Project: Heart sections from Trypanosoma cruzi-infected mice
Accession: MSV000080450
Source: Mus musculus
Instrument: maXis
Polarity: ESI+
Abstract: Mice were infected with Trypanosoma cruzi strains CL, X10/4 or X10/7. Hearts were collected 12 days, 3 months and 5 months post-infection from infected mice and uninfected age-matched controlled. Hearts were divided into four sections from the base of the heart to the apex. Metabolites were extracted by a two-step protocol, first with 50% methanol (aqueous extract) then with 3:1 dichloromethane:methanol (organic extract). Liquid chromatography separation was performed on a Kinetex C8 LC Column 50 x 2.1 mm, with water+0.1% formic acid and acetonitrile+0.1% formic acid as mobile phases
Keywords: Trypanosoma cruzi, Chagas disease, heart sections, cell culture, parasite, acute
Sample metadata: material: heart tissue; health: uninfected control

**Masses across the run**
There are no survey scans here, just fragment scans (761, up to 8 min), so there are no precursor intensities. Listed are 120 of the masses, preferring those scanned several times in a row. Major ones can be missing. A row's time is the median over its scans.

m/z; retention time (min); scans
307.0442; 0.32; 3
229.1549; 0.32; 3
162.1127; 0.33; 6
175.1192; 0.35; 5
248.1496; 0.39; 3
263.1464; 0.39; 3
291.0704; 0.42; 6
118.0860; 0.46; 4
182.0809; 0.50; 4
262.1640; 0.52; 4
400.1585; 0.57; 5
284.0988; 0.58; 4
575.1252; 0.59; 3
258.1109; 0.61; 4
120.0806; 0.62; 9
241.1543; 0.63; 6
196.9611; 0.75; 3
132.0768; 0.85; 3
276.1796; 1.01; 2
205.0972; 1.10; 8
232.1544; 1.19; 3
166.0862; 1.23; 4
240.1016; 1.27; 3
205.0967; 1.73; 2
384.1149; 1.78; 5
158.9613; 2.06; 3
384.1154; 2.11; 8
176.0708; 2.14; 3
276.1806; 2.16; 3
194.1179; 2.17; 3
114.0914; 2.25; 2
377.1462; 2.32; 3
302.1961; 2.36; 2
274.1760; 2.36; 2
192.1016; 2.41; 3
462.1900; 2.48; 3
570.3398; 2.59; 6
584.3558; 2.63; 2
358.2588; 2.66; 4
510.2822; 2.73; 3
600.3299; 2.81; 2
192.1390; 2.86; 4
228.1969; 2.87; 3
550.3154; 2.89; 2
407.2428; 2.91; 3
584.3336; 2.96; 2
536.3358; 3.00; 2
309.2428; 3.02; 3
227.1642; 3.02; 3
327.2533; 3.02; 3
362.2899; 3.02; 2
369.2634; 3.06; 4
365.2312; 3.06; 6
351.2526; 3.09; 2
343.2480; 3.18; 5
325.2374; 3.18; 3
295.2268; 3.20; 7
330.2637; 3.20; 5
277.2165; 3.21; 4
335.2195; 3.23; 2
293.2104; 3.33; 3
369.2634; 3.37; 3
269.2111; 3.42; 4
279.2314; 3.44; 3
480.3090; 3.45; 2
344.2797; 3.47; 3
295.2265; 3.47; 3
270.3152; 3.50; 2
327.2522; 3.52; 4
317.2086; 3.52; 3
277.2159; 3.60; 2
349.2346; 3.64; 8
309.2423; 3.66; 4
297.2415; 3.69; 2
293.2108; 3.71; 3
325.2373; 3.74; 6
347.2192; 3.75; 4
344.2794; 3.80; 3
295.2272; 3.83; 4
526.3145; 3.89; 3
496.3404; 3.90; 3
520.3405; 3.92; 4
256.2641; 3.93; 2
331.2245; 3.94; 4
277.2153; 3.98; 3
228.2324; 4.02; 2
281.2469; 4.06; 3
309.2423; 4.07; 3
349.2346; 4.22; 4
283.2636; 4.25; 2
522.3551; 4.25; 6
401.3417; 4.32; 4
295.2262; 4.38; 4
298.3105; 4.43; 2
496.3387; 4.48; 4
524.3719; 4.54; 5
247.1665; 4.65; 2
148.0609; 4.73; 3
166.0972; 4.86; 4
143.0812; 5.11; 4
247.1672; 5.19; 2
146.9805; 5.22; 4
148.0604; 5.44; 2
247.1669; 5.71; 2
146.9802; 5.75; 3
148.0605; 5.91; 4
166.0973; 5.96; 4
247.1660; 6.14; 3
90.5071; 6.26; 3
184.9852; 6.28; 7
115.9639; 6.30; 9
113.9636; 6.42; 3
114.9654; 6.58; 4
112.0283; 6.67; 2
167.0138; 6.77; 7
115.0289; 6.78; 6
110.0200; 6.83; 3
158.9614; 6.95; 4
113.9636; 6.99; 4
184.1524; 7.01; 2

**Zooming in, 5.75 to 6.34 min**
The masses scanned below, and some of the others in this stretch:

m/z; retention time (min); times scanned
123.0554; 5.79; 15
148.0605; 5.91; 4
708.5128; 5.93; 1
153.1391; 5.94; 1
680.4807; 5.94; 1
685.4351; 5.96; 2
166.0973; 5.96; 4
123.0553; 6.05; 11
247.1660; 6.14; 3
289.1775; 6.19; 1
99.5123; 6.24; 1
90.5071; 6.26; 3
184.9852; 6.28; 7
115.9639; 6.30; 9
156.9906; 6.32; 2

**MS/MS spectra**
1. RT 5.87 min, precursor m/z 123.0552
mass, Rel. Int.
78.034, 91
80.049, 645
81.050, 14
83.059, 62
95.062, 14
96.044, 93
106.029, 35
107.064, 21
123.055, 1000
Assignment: Likely Nicotinamide, NC(=O)c1cccnc1 (C6H6N2O, [M+H]+). (p = 0.89). Likely class: Pyridines and derivatives.
Peaks:
78.034 C5H4N+ loss of CH3NO
80.049 C5H6N+ loss of HNCO
96.044 C5H6NO+ loss of HCN
106.029 C6H4NO+ loss of NH3
123.055 precursor
Ranked candidates for C6H6N2O [M+H]+:
Nicotinamide, NC(=O)c1cccnc1: 0.89
not listed: 0.11

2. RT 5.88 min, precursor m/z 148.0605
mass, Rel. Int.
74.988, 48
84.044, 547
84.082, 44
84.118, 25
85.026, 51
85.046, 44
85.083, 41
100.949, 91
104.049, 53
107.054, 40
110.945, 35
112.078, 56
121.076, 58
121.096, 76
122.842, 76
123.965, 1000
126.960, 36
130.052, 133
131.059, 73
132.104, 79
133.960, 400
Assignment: Ion formula C5H10NO4+; adduct and structure open. Some main peaks are unassigned, so the spectrum may be mixed.

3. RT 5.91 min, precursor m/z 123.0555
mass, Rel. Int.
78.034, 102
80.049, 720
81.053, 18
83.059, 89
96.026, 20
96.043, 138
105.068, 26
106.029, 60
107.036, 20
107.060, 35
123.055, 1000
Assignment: Likely Nicotinamide, NC(=O)c1cccnc1 (C6H6N2O, [M+H]+). (p = 0.88). Likely class: Pyridines and derivatives.
Peaks:
78.034 C5H4N+ loss of CH3NO
80.049 C5H6N+ loss of HNCO
96.043 C5H6NO+ loss of HCN
106.029 C6H4NO+ loss of NH3
123.055 precursor
Ranked candidates for C6H6N2O [M+H]+:
Nicotinamide, NC(=O)c1cccnc1: 0.88
not listed: 0.12

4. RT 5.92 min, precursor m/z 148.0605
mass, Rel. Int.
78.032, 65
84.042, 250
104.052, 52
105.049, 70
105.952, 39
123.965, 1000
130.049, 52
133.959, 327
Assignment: Ion formula C5H10NO4+; adduct and structure open. Some main peaks are unassigned, so the spectrum may be mixed.

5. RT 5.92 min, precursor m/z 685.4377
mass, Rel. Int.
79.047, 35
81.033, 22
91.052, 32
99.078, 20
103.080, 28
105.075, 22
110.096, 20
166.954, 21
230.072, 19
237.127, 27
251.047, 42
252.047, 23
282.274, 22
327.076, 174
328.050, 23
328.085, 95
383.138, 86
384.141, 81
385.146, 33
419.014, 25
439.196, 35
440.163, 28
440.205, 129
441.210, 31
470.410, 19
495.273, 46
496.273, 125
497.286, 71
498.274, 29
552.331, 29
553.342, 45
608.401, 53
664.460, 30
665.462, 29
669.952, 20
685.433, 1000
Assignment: Likely Tris(2,4-di-tert-butylphenyl)phosphate, CC(C)(C)c1ccc(OP(=O)(Oc2ccc(C(C)(C)C)cc2C(C)(C)C)Oc2ccc(C(C)(C)C)cc2C(C)(C)C)c(C(C)(C)C)c1 (C42H63O4P, [M+Na]+).

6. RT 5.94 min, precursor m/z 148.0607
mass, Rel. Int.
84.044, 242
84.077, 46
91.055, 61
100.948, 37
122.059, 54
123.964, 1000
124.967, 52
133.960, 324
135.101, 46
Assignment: Ion formula C5H10NO4+; adduct and structure open. Some main peaks are unassigned, so the spectrum may be mixed.

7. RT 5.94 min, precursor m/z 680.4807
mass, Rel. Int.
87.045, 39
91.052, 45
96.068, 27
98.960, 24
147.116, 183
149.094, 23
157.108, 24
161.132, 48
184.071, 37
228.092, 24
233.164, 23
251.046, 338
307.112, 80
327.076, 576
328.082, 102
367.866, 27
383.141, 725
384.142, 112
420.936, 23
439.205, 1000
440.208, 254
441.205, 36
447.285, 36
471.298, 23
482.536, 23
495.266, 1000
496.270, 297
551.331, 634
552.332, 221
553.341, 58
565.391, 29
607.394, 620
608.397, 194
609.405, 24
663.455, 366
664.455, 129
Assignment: Elutes with scan 5, and the two masses fit one molecule, C42H63O4P, as [M+Na]+ there and [M+NH4]+ here. Likely Tris(2,4-di-tert-butylphenyl)phosphate, CC(C)(C)c1ccc(OP(=O)(Oc2ccc(C(C)(C)C)cc2C(C)(C)C)Oc2ccc(C(C)(C)C)cc2C(C)(C)C)c(C(C)(C)C)c1 (C42H63O4P, [M+NH4]+). (p = 0.83).
Peaks:
147.116 C11H15+
161.132 C12H17+
251.046 C12H12O4P+
307.112 C23H15O+
327.076 C18H16O4P+
383.141 C22H24O4P+
439.205 C26H32O4P+
495.266 C30H40O4P+ loss of C12H27N
551.331 C34H48O4P+ loss of C8H19N
553.341 C34H50O4P+ loss of C8H17N
607.394 C38H56O4P+ loss of C4H11N
663.455 C42H64O4P+ loss of NH3
Ranked candidates for C42H63O4P [M+NH4]+:
Tris(2,4-di-tert-butylphenyl)phosphate, CC(C)(C)c1ccc(OP(=O)(Oc2ccc(C(C)(C)C)cc2C(C)(C)C)Oc2ccc(C(C)(C)C)cc2C(C)(C)C)c(C(C)(C)C)c1: 0.83
not listed: 0.17

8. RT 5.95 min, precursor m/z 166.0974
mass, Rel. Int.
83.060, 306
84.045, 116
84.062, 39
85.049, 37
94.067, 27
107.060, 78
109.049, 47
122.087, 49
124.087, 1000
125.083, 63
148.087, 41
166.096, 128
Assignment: Ion C8H12N3O+, likely [M+H]+ of C8H11N3O; structure open. (p = 0.90). Likely class: Organonitrogen compounds.
Peaks:
83.060 C4H7N2+ loss of C4H5NO
84.045 C4H6NO+ loss of C4H6N2
107.060 C6H7N2+ loss of C2H5NO
124.087 C6H10N3+ loss of C2H2O
148.087 C8H10N3+ loss of H2O
166.096 precursor
Ranked candidates for C8H11N3O [M+H]+:
N-(4,6-dimethylpyrimidin-2-yl)acetamide, CC(=O)Nc1nc(C)cc(C)n1: 0.05
N-(2,5-dimethylpyrimidin-4-yl)acetamide, CC(=O)Nc1nc(C)ncc1C (in silico): 0.05
not listed: 0.90

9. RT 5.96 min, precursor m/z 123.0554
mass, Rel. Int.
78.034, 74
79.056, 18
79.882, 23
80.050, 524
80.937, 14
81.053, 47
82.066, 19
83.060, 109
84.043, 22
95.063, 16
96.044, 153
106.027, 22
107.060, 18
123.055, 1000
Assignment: Likely Nicotinamide, NC(=O)c1cccnc1 (C6H6N2O, [M+H]+). (p = 0.88). Likely class: Pyridines and derivatives.
Peaks:
78.034 C5H4N+ loss of CH3NO
80.050 C5H6N+ loss of HNCO
84.043 C4H6NO+ loss of C2HN
96.044 C5H6NO+ loss of HCN
106.027 C6H4NO+ loss of NH3
123.055 precursor
Ranked candidates for C6H6N2O [M+H]+:
Nicotinamide, NC(=O)c1cccnc1: 0.88
not listed: 0.12

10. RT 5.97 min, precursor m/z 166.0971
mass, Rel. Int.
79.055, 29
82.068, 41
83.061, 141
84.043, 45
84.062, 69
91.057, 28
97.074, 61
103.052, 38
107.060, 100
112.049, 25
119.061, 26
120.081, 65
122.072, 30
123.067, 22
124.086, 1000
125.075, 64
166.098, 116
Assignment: Ion formula probably C8H12N3O+. (p = 0.63).
Peaks:
83.061 C4H7N2+ loss of C4H5NO
84.043 C4H6NO+ loss of C4H6N2
107.060 C6H7N2+ loss of C2H5NO
124.086 C6H10N3+ loss of C2H2O
166.098 precursor

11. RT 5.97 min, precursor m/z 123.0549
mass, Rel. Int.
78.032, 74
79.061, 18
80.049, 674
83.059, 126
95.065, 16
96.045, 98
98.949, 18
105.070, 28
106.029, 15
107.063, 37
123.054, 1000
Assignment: Likely Nicotinamide, NC(=O)c1cccnc1 (C6H6N2O, [M+H]+). This scan alone may not settle the call. (p = 0.79).
Peaks:
80.049 C5H6N+ loss of HNCO
96.045 C5H6NO+ loss of HCN
123.054 precursor
Ranked candidates for C6H6N2O [M+H]+:
Nicotinamide, NC(=O)c1cccnc1: 0.79
Isonicotinamide, NC(=O)c1ccncc1: 0.05
not listed: 0.16

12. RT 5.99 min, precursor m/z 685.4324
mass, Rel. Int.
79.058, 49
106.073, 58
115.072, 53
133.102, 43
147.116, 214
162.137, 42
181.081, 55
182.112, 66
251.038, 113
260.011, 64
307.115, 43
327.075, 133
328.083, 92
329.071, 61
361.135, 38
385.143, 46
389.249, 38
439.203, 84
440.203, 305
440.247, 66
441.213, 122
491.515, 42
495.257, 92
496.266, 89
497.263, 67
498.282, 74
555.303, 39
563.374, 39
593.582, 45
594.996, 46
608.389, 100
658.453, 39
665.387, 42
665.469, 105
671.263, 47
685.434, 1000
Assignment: Ion formula probably C42H63NaO4P+. This ion alone may not settle the call.

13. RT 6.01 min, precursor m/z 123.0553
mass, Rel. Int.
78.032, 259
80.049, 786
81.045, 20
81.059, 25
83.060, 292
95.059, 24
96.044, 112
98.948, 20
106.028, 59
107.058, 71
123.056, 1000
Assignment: Likely Nicotinamide, NC(=O)c1cccnc1 (C6H6N2O, [M+H]+). (p = 0.86).
Peaks:
80.049 C5H6N+ loss of HNCO
96.044 C5H6NO+ loss of HCN
106.028 C6H4NO+ loss of NH3
123.056 precursor
Ranked candidates for C6H6N2O [M+H]+:
Nicotinamide, NC(=O)c1cccnc1: 0.86
not listed: 0.14

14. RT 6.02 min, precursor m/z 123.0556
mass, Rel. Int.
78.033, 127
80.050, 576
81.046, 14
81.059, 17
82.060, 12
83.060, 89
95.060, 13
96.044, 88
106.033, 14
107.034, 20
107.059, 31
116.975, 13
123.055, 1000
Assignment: Likely Nicotinamide, NC(=O)c1cccnc1 (C6H6N2O, [M+H]+). (p = 0.87).
Peaks:
78.033 C5H4N+ loss of CH3NO
80.050 C5H6N+ loss of HNCO
96.044 C5H6NO+ loss of HCN
123.055 precursor
Ranked candidates for C6H6N2O [M+H]+:
Nicotinamide, NC(=O)c1cccnc1: 0.87
not listed: 0.13

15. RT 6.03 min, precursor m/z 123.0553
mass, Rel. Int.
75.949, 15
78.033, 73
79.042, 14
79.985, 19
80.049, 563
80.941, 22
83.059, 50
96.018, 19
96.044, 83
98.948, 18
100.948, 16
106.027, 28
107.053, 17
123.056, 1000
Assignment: Likely Nicotinamide, NC(=O)c1cccnc1 (C6H6N2O, [M+H]+). (p = 0.88).
Peaks:
78.033 C5H4N+ loss of CH3NO
80.049 C5H6N+ loss of HNCO
96.044 C5H6NO+ loss of HCN
123.056 precursor
Ranked candidates for C6H6N2O [M+H]+:
Nicotinamide, NC(=O)c1cccnc1: 0.88
not listed: 0.12

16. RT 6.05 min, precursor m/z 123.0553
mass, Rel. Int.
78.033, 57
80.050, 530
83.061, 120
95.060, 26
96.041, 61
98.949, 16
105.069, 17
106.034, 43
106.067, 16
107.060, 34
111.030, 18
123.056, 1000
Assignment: Likely Nicotinamide, NC(=O)c1cccnc1 (C6H6N2O, [M+H]+). (p = 0.86). Likely class: Pyridines and derivatives.
Peaks:
78.033 C5H4N+ loss of CH3NO
80.050 C5H6N+ loss of HNCO
95.060 C5H7N2+ loss of CO
123.056 precursor
Ranked candidates for C6H6N2O [M+H]+:
Nicotinamide, NC(=O)c1cccnc1: 0.86
not listed: 0.14

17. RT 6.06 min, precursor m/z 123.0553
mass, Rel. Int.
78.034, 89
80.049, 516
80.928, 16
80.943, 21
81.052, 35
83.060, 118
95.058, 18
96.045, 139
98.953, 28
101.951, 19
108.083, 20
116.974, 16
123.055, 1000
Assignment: Likely Nicotinamide, NC(=O)c1cccnc1 (C6H6N2O, [M+H]+). (p = 0.87). Likely class: Pyridines and derivatives.
Peaks:
78.034 C5H4N+ loss of CH3NO
80.049 C5H6N+ loss of HNCO
96.045 C5H6NO+ loss of HCN
123.055 precursor
Ranked candidates for C6H6N2O [M+H]+:
Nicotinamide, NC(=O)c1cccnc1: 0.87
not listed: 0.13

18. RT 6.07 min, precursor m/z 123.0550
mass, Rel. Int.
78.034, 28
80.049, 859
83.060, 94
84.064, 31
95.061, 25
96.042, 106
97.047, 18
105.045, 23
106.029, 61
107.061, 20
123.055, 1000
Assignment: Likely Nicotinamide, NC(=O)c1cccnc1 (C6H6N2O, [M+H]+). (p = 0.88). Likely class: Pyridines and derivatives.
Peaks:
80.049 C5H6N+ loss of HNCO
106.029 C6H4NO+ loss of NH3
123.055 precursor
Ranked candidates for C6H6N2O [M+H]+:
Nicotinamide, NC(=O)c1cccnc1: 0.88
not listed: 0.12

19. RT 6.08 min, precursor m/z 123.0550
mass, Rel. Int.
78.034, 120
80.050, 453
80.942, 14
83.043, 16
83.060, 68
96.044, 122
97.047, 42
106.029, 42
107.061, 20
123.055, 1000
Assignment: Likely Nicotinamide, NC(=O)c1cccnc1 (C6H6N2O, [M+H]+). (p = 0.88). Likely class: Pyridines and derivatives.
Peaks:
78.034 C5H4N+ loss of CH3NO
80.050 C5H6N+ loss of HNCO
96.044 C5H6NO+ loss of HCN
106.029 C6H4NO+ loss of NH3
123.055 precursor
Ranked candidates for C6H6N2O [M+H]+:
Nicotinamide, NC(=O)c1cccnc1: 0.88
not listed: 0.12

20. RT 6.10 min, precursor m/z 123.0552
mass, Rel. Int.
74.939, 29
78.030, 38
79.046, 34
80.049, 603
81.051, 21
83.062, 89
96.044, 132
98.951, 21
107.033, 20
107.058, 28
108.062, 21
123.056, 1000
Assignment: [M+H]+ of C6H6N2O; best candidate, uncertain: Nicotinamide, NC(=O)c1cccnc1. This scan alone may not settle the call. (p = 0.51).
Peaks:
80.049 C5H6N+ loss of HNCO
96.044 C5H6NO+ loss of HCN
123.056 precursor
Ranked candidates:
Nicotinamide, NC(=O)c1cccnc1 as [M+H]+: 0.51
Isonicotinamide, NC(=O)c1ccncc1 as [M+H]+: 0.10
pyridin-1-ium-1-carboxamide, NC(=O)[n+]1ccccc1 as [M+H]+: 0.03
not listed: 0.36

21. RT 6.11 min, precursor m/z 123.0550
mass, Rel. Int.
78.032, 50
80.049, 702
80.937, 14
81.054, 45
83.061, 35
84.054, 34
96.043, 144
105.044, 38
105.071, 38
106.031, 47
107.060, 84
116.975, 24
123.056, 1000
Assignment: Likely Nicotinamide, NC(=O)c1cccnc1 (C6H6N2O, [M+H]+). (p = 0.88). Likely class: Pyridines and derivatives.
Peaks:
80.049 C5H6N+ loss of HNCO
96.043 C5H6NO+ loss of HCN
105.044 C6H5N2+ loss of H2O
123.056 precursor
Ranked candidates for C6H6N2O [M+H]+:
Nicotinamide, NC(=O)c1cccnc1: 0.88
not listed: 0.12

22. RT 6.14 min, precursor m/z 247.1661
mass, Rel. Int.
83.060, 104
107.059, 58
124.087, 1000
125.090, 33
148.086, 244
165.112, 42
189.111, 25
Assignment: Ion formula probably C12H19N6+. (p = 0.74).
Peaks:
83.060 C4H7N2+ loss of C8H12N4
124.087 C6H10N3+ loss of C6H9N3
148.086 C8H10N3+ loss of C4H9N3
165.112 C8H13N4+ loss of C4H6N2

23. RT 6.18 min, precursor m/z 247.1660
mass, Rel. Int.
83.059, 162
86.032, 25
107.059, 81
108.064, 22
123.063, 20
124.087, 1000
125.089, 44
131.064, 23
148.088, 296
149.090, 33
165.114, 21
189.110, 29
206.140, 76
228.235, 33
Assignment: Ion formula probably C12H19N6+. (p = 0.74).
Peaks:
83.059 C4H7N2+ loss of C8H12N4
107.059 C6H7N2+ loss of C6H12N4
124.087 C6H10N3+ loss of C6H9N3
148.088 C8H10N3+ loss of C4H9N3
206.140 C10H16N5+ loss of C2H3N

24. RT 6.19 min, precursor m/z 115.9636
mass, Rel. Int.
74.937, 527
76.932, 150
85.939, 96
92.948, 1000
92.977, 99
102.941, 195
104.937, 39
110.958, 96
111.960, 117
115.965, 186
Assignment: Reads as inorganic or metal-containing ion. (p = 0.80)

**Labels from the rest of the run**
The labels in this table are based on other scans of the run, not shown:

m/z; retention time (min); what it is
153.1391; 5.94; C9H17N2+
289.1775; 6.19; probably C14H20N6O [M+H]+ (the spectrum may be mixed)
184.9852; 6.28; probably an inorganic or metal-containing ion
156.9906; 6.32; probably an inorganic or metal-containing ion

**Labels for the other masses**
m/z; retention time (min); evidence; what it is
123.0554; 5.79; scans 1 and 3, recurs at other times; likely Nicotinamide, C6H6N2O [M+H]+ (perhaps background, or a peak's tail)
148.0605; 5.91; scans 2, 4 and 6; probably C5H10NO4+ (the spectrum may be mixed)
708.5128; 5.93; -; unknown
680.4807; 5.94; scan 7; likely Tris(2,4-di-tert-butylphenyl)phosphate, C42H63O4P [M+NH4]+, usually a lab contaminant
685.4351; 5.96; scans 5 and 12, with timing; probably [M+Na]+ of the molecule that gives 680.4807 (likely Tris(2,4-di-tert-butylphenyl)phosphate), usually a lab contaminant
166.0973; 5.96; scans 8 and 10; probably C8H11N3O [M+H]+
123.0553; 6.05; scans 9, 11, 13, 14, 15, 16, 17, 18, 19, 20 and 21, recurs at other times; likely Nicotinamide, C6H6N2O [M+H]+ (perhaps background, or a peak's tail)
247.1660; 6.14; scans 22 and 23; tentatively C12H19N6+
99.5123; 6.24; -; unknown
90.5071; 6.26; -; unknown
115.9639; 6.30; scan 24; probably an inorganic or metal-containing ion

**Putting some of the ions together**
- At 5.94 min, 2 masses probably come from one molecule, likely Tris(2,4-di-tert-butylphenyl)phosphate (C42H63O4P), usually a lab contaminant: 680.4807 [M+NH4]+ and 685.4351 [M+Na]+.